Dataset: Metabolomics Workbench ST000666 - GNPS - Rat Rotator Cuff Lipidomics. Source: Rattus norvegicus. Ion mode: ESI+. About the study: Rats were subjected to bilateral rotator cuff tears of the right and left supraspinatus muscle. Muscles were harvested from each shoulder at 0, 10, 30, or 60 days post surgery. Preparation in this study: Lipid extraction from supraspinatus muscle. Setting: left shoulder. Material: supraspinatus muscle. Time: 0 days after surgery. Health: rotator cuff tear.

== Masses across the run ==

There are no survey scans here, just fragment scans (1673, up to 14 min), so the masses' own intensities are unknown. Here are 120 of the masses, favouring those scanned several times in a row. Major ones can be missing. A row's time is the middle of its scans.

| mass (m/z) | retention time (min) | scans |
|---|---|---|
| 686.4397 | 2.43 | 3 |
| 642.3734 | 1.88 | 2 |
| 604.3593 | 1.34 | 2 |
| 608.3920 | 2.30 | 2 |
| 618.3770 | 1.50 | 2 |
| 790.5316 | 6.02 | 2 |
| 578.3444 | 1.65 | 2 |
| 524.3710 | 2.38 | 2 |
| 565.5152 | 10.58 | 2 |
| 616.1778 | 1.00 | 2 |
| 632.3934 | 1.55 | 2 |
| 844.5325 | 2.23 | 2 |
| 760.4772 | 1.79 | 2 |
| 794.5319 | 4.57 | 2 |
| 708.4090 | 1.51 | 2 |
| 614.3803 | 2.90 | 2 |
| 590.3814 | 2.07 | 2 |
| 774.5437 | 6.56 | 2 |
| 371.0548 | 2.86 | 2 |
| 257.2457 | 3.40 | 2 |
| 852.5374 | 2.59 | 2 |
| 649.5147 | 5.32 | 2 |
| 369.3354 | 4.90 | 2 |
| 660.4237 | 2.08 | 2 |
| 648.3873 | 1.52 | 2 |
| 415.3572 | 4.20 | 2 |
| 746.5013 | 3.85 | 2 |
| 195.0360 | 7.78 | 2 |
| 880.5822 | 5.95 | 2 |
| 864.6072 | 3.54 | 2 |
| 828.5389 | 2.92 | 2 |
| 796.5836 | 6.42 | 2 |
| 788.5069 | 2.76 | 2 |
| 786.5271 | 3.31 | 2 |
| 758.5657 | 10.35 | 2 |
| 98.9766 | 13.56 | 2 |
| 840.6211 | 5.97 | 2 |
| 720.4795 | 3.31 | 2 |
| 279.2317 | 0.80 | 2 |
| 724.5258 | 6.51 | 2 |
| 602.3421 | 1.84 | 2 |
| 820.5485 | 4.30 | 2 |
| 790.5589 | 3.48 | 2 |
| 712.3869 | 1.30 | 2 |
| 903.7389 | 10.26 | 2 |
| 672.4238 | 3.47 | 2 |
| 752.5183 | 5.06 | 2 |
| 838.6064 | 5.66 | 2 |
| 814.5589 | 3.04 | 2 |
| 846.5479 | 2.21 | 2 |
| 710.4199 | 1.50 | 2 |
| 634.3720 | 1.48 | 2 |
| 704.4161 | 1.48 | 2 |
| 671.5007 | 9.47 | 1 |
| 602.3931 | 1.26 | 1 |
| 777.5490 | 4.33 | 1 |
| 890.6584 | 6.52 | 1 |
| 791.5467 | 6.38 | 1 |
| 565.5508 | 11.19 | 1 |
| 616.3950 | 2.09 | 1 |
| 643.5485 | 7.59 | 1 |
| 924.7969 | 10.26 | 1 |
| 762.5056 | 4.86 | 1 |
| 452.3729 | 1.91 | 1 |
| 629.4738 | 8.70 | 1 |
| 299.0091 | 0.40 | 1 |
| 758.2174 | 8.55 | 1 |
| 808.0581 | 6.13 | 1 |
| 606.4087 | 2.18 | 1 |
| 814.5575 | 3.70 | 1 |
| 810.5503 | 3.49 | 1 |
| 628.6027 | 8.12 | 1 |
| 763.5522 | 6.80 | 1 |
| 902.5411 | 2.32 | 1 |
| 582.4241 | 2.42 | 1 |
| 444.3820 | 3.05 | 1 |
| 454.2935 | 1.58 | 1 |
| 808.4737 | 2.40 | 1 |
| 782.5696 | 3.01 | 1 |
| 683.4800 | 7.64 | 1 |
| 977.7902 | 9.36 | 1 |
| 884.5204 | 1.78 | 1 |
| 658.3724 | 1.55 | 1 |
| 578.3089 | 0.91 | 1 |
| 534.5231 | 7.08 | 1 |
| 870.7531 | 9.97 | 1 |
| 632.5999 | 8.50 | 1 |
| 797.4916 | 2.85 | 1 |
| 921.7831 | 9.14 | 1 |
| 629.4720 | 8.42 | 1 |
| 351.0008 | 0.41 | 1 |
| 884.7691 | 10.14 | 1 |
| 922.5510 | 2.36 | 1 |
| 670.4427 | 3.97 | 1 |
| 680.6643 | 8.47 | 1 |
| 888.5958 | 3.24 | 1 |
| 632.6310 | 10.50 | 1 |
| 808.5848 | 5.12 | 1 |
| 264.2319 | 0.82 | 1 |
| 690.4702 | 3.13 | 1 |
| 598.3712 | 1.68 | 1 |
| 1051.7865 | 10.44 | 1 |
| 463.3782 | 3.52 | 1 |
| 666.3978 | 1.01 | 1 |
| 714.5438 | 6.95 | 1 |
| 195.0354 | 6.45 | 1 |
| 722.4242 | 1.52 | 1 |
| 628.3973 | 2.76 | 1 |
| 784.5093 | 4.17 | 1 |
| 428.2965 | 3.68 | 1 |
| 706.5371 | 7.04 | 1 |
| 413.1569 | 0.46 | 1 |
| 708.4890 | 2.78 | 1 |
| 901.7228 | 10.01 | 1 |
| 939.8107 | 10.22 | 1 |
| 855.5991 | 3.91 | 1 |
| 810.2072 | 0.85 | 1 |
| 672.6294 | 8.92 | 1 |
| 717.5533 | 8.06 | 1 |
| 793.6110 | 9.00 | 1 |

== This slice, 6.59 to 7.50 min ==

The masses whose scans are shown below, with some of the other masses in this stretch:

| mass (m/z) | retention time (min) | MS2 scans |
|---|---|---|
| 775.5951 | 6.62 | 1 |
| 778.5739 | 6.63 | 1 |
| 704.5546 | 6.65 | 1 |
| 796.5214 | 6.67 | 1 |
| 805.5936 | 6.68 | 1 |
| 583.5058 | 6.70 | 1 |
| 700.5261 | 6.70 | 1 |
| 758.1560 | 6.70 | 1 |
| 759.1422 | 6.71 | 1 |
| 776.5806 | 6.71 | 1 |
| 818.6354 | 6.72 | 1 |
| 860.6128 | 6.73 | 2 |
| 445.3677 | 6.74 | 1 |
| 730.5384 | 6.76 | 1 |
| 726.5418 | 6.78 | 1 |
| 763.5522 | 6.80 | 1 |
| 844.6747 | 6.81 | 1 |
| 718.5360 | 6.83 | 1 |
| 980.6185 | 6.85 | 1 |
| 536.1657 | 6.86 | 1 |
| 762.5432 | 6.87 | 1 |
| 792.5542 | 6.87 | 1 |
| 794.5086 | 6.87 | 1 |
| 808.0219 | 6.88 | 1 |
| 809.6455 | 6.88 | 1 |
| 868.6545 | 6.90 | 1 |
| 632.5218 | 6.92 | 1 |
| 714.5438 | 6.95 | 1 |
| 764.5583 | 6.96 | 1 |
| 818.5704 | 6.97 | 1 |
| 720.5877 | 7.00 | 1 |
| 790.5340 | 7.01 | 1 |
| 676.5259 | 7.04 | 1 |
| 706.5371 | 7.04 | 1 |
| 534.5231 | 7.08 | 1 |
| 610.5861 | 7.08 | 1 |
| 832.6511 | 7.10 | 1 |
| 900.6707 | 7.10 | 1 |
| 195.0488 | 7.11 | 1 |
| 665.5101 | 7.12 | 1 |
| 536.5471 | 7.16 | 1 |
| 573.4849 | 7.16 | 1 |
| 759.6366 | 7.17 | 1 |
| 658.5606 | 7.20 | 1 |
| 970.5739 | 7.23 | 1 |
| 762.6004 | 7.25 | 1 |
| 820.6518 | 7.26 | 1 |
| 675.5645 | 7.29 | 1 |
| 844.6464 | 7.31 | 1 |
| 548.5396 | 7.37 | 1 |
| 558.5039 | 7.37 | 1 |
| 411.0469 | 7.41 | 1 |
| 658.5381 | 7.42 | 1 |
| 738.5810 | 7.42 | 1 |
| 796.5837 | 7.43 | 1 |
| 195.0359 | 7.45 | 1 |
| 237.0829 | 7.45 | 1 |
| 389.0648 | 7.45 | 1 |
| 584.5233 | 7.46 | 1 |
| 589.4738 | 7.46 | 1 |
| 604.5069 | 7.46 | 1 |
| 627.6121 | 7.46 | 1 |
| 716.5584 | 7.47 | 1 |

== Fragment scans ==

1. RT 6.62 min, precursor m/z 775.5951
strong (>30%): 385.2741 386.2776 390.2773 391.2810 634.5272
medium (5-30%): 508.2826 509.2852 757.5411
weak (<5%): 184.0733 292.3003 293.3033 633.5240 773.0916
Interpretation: A weak lead: PC 34:2, C42H80NO8P, [M+NH4]+. This scan alone may not settle the call.
Peak assignments: m/z 633.5240 C36H74O6P+ | m/z 385.2741 C25H37O3+ | m/z 292.3003 C20H38N+

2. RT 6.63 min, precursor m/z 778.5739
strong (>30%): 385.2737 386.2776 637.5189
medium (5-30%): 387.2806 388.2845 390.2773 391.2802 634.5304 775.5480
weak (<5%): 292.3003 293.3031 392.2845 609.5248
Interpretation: Ion C45H81NO7P+, likely [M+NH4]+ of C45H77O7P; structure open.
Peak assignments: m/z 634.5304 C39H73NO3P+

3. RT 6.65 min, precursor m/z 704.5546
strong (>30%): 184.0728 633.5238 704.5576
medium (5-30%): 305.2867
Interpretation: Lipid: PC O-31:1 (C39H78NO7P, [M+H]+).
Peak assignments: m/z 704.5576 precursor | m/z 633.5238 C36H74O6P+

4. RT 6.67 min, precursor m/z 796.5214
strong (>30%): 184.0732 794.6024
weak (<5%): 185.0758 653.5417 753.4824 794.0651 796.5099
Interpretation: Comes out with scan 1, and the two masses fit one molecule, C42H80NO8P, as [M+NH4]+ there and [M+K]+ here. From this scan alone: The ion is C45H76NNaO7P+. Likely class: Glycerophospholipids. This ion alone may not settle the call.

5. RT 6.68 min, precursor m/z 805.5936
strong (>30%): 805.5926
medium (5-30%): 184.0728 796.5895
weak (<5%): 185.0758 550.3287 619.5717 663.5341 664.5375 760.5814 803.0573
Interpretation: Tentative composition C47H83NO7P+.

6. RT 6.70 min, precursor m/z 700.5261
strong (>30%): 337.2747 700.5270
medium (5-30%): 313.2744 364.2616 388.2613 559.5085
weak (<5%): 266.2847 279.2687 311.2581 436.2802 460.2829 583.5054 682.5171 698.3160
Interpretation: The ion is C39H75NO7P+. Likely class: Glycerophospholipids.
Peak assignments: m/z 700.5270 precursor | m/z 682.5171 C39H73NO6P+ | m/z 559.5085 C37H67O3+ | m/z 460.2829 C23H43NO6P+ | m/z 388.2613 C20H39NO4P+ | m/z 337.2747 C21H37O3+ | m/z 313.2744 C19H37O3+ | m/z 279.2687 C19H35O+

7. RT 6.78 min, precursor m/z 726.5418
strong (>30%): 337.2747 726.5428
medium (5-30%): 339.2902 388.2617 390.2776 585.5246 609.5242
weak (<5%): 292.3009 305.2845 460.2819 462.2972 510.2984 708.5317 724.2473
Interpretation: [M+H]+ of PE O-36:4, C41H76NO7P.
Peak assignments: m/z 726.5428 precursor | m/z 708.5317 C41H75NO6P+ | m/z 585.5246 C39H69O3+ | m/z 460.2819 C23H43NO6P+ | m/z 339.2902 C21H39O3+ | m/z 337.2747 C21H37O3+

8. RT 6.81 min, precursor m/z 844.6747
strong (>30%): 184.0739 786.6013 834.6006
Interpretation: Tentative composition C48H95NO8P+.
Peak assignments: m/z 786.6013 C44H85NO8P+

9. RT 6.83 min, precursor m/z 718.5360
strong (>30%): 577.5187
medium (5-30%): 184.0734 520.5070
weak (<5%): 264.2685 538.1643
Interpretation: The ion is C39H77NO8P+. Likely class: Glycerophospholipids.
Peak assignments: m/z 577.5187 C37H69O4+ | m/z 520.5070 C34H66NO2+ | m/z 264.2685 C18H34N+

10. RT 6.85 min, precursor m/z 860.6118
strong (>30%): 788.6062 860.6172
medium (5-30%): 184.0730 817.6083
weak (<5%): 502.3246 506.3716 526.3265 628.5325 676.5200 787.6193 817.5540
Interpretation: Lipid: PC 42:7 (C50H86NO8P, [M+H]+).
Peak assignments: m/z 860.6172 precursor | m/z 817.6083 C49H86O7P+

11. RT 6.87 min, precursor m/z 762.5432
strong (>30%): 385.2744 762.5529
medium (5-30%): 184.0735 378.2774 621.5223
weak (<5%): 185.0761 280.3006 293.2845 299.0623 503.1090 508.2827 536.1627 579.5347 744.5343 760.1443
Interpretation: Precursor ion composition C44H77NO7P+; no structure assigned.
Peak assignments: m/z 579.5347 C37H71O4+ | m/z 508.2827 C27H43NO6P+ | m/z 385.2744 C25H37O3+

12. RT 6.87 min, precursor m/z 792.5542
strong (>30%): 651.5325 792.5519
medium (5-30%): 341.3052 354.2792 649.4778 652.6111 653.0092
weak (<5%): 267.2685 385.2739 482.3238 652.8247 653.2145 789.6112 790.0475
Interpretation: Level 3: PE 40:6 | C45H78NO8P | [M+H]+.
Peak assignments: m/z 792.5519 precursor | m/z 385.2739 C25H37O3+ | m/z 354.2792 C24H36NO+ | m/z 341.3052 C21H41O3+

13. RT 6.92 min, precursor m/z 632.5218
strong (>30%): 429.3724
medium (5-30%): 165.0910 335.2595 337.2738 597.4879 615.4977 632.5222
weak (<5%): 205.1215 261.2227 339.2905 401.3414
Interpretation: DG 18:2_18:3, C39H66O5, [M+NH4]+; diacylglycerol by its class-specific fragments.
Peak assignments: m/z 632.5222 precursor | m/z 615.4977 C39H67O5+ | m/z 597.4879 C39H65O4+ | m/z 429.3724 C29H49O2+ | m/z 337.2738 C21H37O3+ | m/z 335.2595 C21H35O3+ | m/z 165.0910 C10H13O2+

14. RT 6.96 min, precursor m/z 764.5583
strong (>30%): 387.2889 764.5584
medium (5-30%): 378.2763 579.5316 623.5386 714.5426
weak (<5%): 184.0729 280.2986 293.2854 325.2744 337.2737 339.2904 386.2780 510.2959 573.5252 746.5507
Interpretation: The ion is C44H79NO7P+. Likely class: Glycerophospholipids.
Peak assignments: m/z 764.5584 precursor | m/z 714.5426 C40H77NO7P+ | m/z 579.5316 C37H71O4+ | m/z 510.2959 C27H45NO6P+ | m/z 387.2889 C25H39O3+ | m/z 378.2763 C19H41NO4P+ | m/z 337.2737 C21H37O3+

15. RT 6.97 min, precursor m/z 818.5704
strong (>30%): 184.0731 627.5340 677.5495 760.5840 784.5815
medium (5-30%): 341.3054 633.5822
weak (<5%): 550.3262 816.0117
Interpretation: The ion is C47H81NO8P+. Likely class: Glycerophospholipids.
Peak assignments: m/z 677.5495 C45H73O4+ | m/z 633.5822 C41H77O4+ | m/z 627.5340 C41H71O4+ | m/z 341.3054 C21H41O3+

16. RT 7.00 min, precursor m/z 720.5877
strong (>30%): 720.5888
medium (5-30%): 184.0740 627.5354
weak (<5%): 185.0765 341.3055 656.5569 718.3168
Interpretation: Lipid: PC O-32:0 (C40H82NO7P, [M+H]+). Only the total of carbons and double bonds is known.

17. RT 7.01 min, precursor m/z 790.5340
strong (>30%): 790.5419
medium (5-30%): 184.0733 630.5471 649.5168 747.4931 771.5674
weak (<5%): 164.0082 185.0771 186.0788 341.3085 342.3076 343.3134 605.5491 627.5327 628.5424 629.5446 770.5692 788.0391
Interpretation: The ion is C45H77NO8P+. Likely class: Glycerophospholipids.
Peak assignments: m/z 790.5419 precursor | m/z 747.4931 C43H72O8P+ | m/z 630.5471 C40H72NO4+ | m/z 627.5327 C41H71O4+

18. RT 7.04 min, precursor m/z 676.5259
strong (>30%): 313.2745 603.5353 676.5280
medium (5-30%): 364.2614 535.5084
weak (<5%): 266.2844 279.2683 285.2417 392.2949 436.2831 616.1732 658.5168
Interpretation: Ion C37H75NO7P+, likely [M+H]+ of C37H74NO7P; structure open. Likely class: Glycerophospholipids.
Peak assignments: m/z 676.5280 precursor | m/z 535.5084 C35H67O3+ | m/z 436.2831 C21H43NO6P+ | m/z 364.2614 C18H39NO4P+ | m/z 313.2745 C19H37O3+ | m/z 285.2417 C17H33O3+

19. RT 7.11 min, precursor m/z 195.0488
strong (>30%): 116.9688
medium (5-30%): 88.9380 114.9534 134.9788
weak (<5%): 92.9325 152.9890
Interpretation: Reads as inorganic or metal-containing ion.

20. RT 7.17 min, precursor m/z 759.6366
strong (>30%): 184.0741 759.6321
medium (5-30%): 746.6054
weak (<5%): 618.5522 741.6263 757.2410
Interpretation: Lipid: SM 38:1;O2 (C43H87N2O6P, [M+H]+). Sum composition; the individual chains are not resolved.
Peak assignments: m/z 759.6321 precursor | m/z 741.6263 C43H86N2O5P+

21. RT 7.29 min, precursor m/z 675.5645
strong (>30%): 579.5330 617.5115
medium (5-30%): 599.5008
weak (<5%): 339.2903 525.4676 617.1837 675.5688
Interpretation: Reads as inorganic or metal-containing ion.

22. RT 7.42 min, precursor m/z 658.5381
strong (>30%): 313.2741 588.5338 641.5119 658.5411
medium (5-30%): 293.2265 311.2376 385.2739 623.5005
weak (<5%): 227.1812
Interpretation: The ion is C41H72NO5+. Likely class: Glycerolipids.
Peak assignments: m/z 658.5411 precursor | m/z 641.5119 C41H69O5+ | m/z 623.5005 C41H67O4+ | m/z 588.5338 C38H70NO3+ | m/z 385.2739 C25H37O3+ | m/z 313.2741 C19H37O3+ | m/z 311.2376 C22H31O+ | m/z 293.2265 C22H29+

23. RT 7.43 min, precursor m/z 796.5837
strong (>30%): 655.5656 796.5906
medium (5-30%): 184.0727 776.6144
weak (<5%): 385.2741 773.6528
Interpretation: The ion is C45H83NO8P+. Likely class: Glycerophospholipids.
Peak assignments: m/z 796.5906 precursor | m/z 655.5656 C43H75O4+

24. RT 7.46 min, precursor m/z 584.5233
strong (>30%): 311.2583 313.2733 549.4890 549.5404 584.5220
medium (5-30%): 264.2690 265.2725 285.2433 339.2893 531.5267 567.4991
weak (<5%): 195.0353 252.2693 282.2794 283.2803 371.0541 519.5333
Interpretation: The ion is C35H70NO5+. Likely class: Glycerolipids.
Peak assignments: m/z 584.5220 precursor | m/z 567.4991 C35H67O5+ | m/z 549.4890 C35H65O4+ | m/z 339.2893 C21H39O3+ | m/z 313.2733 C19H37O3+ | m/z 311.2583 C19H35O3+ | m/z 285.2433 C17H33O3+ | m/z 264.2690 C18H34N+

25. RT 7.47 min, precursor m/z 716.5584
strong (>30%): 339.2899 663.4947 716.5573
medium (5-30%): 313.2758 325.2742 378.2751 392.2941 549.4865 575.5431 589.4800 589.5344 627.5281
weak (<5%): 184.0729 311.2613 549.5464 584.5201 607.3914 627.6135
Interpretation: The ion is C40H79NO7P+. Likely class: Glycerophospholipids.
Peak assignments: m/z 716.5573 precursor | m/z 589.5344 C35H74O4P+ | m/z 584.5201 C35H71NO3P+ | m/z 575.5431 C38H71O3+ | m/z 549.4865 C35H65O4+ | m/z 378.2751 C19H41NO4P+ | m/z 339.2899 C21H39O3+ | m/z 325.2742 C20H37O3+ | m/z 313.2758 C22H35N+•

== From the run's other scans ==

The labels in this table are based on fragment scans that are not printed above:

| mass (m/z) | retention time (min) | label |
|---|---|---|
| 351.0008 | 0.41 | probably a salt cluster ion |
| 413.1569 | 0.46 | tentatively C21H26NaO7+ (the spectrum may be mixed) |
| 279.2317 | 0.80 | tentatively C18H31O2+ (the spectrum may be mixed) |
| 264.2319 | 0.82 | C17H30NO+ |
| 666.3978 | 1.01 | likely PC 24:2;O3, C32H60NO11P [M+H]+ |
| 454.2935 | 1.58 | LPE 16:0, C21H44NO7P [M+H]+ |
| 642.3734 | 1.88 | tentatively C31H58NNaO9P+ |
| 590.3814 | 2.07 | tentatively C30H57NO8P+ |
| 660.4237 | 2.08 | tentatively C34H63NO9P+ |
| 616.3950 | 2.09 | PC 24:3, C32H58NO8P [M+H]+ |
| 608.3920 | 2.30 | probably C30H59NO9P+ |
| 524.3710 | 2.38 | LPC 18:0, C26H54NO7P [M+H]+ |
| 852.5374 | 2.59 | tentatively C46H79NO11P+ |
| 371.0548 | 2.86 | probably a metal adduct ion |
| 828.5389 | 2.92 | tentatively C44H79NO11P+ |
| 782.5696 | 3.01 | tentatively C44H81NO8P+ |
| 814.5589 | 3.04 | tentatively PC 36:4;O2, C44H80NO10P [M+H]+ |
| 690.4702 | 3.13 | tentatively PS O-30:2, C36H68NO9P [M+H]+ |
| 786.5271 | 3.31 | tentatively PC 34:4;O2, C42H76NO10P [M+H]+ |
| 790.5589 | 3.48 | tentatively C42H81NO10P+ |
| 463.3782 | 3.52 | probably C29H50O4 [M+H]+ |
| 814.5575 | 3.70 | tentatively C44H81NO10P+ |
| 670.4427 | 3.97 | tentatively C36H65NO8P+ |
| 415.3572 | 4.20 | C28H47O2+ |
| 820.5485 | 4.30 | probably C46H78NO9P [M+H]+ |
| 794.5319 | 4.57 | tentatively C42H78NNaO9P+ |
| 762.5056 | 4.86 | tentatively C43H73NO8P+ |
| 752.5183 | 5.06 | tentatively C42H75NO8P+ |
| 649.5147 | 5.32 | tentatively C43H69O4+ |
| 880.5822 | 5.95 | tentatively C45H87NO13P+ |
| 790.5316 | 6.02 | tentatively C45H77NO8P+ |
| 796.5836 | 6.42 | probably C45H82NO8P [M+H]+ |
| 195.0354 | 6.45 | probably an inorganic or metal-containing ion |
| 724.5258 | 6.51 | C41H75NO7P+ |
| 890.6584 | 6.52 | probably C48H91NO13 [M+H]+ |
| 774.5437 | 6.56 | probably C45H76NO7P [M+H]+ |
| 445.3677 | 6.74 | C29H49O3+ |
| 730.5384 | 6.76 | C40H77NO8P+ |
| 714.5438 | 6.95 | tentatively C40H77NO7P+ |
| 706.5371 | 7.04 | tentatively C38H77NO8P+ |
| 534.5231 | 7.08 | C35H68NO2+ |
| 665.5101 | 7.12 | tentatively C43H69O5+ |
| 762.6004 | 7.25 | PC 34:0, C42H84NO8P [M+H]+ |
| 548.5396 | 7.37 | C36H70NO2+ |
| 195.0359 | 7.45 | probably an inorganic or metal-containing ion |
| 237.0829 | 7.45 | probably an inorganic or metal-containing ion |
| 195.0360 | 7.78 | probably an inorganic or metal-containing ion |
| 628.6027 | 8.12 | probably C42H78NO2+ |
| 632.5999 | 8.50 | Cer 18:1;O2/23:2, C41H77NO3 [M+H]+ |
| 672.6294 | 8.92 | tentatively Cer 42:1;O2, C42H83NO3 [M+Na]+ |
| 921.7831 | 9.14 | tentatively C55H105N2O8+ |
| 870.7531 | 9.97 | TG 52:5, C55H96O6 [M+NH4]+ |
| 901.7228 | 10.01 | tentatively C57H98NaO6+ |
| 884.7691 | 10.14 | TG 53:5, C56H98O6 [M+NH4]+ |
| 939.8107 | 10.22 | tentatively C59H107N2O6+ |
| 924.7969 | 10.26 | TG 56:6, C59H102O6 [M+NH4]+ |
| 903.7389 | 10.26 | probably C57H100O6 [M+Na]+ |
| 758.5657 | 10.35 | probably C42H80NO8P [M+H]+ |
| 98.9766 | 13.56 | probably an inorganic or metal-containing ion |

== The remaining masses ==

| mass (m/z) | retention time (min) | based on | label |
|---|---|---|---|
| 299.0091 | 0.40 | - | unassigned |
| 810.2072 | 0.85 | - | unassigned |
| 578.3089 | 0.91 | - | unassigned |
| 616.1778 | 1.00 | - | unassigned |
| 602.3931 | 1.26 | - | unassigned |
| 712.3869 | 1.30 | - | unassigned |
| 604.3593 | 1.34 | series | probably an ethoxylated polymer, one of a series with steps of C2H4O |
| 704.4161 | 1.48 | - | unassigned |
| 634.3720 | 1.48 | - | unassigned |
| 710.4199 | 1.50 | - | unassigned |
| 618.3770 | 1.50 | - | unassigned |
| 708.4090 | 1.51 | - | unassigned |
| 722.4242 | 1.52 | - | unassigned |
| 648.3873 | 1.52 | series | probably an ethoxylated polymer, one of a series with steps of C2H4O |
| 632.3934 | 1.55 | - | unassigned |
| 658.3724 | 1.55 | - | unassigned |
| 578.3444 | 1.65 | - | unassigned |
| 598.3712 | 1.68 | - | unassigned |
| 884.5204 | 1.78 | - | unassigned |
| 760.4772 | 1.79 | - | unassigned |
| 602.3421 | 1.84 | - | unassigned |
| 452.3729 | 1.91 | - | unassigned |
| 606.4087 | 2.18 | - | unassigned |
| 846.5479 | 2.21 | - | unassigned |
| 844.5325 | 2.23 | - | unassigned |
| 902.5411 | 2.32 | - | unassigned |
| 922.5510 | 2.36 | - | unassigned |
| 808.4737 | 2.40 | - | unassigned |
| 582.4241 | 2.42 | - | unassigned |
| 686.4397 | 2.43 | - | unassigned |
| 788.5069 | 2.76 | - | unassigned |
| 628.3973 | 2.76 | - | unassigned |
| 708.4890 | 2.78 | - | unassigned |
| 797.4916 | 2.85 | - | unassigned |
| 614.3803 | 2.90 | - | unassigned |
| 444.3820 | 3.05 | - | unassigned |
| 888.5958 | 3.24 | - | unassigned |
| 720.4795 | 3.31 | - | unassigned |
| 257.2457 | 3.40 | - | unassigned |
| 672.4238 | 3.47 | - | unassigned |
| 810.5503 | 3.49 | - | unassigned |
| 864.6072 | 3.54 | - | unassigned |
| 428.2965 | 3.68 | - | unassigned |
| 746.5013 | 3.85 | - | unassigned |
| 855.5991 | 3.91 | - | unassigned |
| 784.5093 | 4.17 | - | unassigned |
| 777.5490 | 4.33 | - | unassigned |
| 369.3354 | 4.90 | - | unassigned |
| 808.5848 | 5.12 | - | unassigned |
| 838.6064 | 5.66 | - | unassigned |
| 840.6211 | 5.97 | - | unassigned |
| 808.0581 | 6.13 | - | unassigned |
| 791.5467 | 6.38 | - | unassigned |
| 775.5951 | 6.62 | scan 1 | tentatively PC 34:2, C42H80NO8P [M+NH4]+ |
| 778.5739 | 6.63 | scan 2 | probably C45H77O7P [M+NH4]+ |
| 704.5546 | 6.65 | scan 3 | PC O-31:1, C39H78NO7P [M+H]+ |
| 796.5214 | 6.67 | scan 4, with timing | probably C45H76NNaO7P+, though it may just be [M+K]+ of the molecule that gives 775.5951 (tentatively PC 34:2) |
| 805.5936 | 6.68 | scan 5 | perhaps an isotope peak of C47H83NO7P+ |
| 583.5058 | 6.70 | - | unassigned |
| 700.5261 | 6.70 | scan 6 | C39H75NO7P+ |
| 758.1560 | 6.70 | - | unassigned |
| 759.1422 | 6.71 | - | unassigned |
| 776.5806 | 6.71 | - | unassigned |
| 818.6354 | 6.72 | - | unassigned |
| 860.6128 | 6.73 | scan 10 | PC 42:7, C50H86NO8P [M+H]+ |
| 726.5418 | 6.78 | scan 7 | PE O-36:4, C41H76NO7P [M+H]+ |
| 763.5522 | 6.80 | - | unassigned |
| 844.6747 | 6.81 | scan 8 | tentatively C48H95NO8P+ |
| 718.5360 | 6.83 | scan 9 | C39H77NO8P+ |
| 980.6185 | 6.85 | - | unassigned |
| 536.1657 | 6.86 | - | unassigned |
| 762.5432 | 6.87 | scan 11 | C44H77NO7P+ |
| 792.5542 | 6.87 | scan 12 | PE 40:6, C45H78NO8P [M+H]+ |
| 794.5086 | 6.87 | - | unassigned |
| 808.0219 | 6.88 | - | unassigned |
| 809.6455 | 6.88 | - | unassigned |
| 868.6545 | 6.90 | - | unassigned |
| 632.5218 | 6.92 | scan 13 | DG 18:2_18:3, C39H66O5 [M+NH4]+ |
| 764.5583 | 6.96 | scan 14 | C44H79NO7P+ |
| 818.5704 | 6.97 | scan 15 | C47H81NO8P+ |
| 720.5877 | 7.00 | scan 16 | PC O-32:0, C40H82NO7P [M+H]+ |
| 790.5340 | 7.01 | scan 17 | C45H77NO8P+ |
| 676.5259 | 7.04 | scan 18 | probably C37H74NO7P [M+H]+ |
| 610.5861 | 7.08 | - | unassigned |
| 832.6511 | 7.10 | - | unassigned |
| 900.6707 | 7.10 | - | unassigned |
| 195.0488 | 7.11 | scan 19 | probably an inorganic or metal-containing ion |
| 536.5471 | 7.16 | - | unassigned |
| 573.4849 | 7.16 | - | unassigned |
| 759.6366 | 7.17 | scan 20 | SM 38:1;O2, C43H87N2O6P [M+H]+ |
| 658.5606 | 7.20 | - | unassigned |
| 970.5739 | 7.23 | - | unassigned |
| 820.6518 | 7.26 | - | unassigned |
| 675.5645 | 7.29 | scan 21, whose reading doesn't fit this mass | unassigned |
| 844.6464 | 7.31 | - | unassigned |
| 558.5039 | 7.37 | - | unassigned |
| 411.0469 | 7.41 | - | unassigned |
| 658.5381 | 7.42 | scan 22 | C41H72NO5+ |
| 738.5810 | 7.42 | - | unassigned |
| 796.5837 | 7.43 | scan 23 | C45H83NO8P+ |
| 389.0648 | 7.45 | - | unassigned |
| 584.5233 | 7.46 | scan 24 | C35H70NO5+ |
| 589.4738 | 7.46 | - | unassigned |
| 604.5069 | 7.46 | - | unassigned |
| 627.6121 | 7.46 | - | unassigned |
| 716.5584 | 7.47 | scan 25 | C40H79NO7P+ |
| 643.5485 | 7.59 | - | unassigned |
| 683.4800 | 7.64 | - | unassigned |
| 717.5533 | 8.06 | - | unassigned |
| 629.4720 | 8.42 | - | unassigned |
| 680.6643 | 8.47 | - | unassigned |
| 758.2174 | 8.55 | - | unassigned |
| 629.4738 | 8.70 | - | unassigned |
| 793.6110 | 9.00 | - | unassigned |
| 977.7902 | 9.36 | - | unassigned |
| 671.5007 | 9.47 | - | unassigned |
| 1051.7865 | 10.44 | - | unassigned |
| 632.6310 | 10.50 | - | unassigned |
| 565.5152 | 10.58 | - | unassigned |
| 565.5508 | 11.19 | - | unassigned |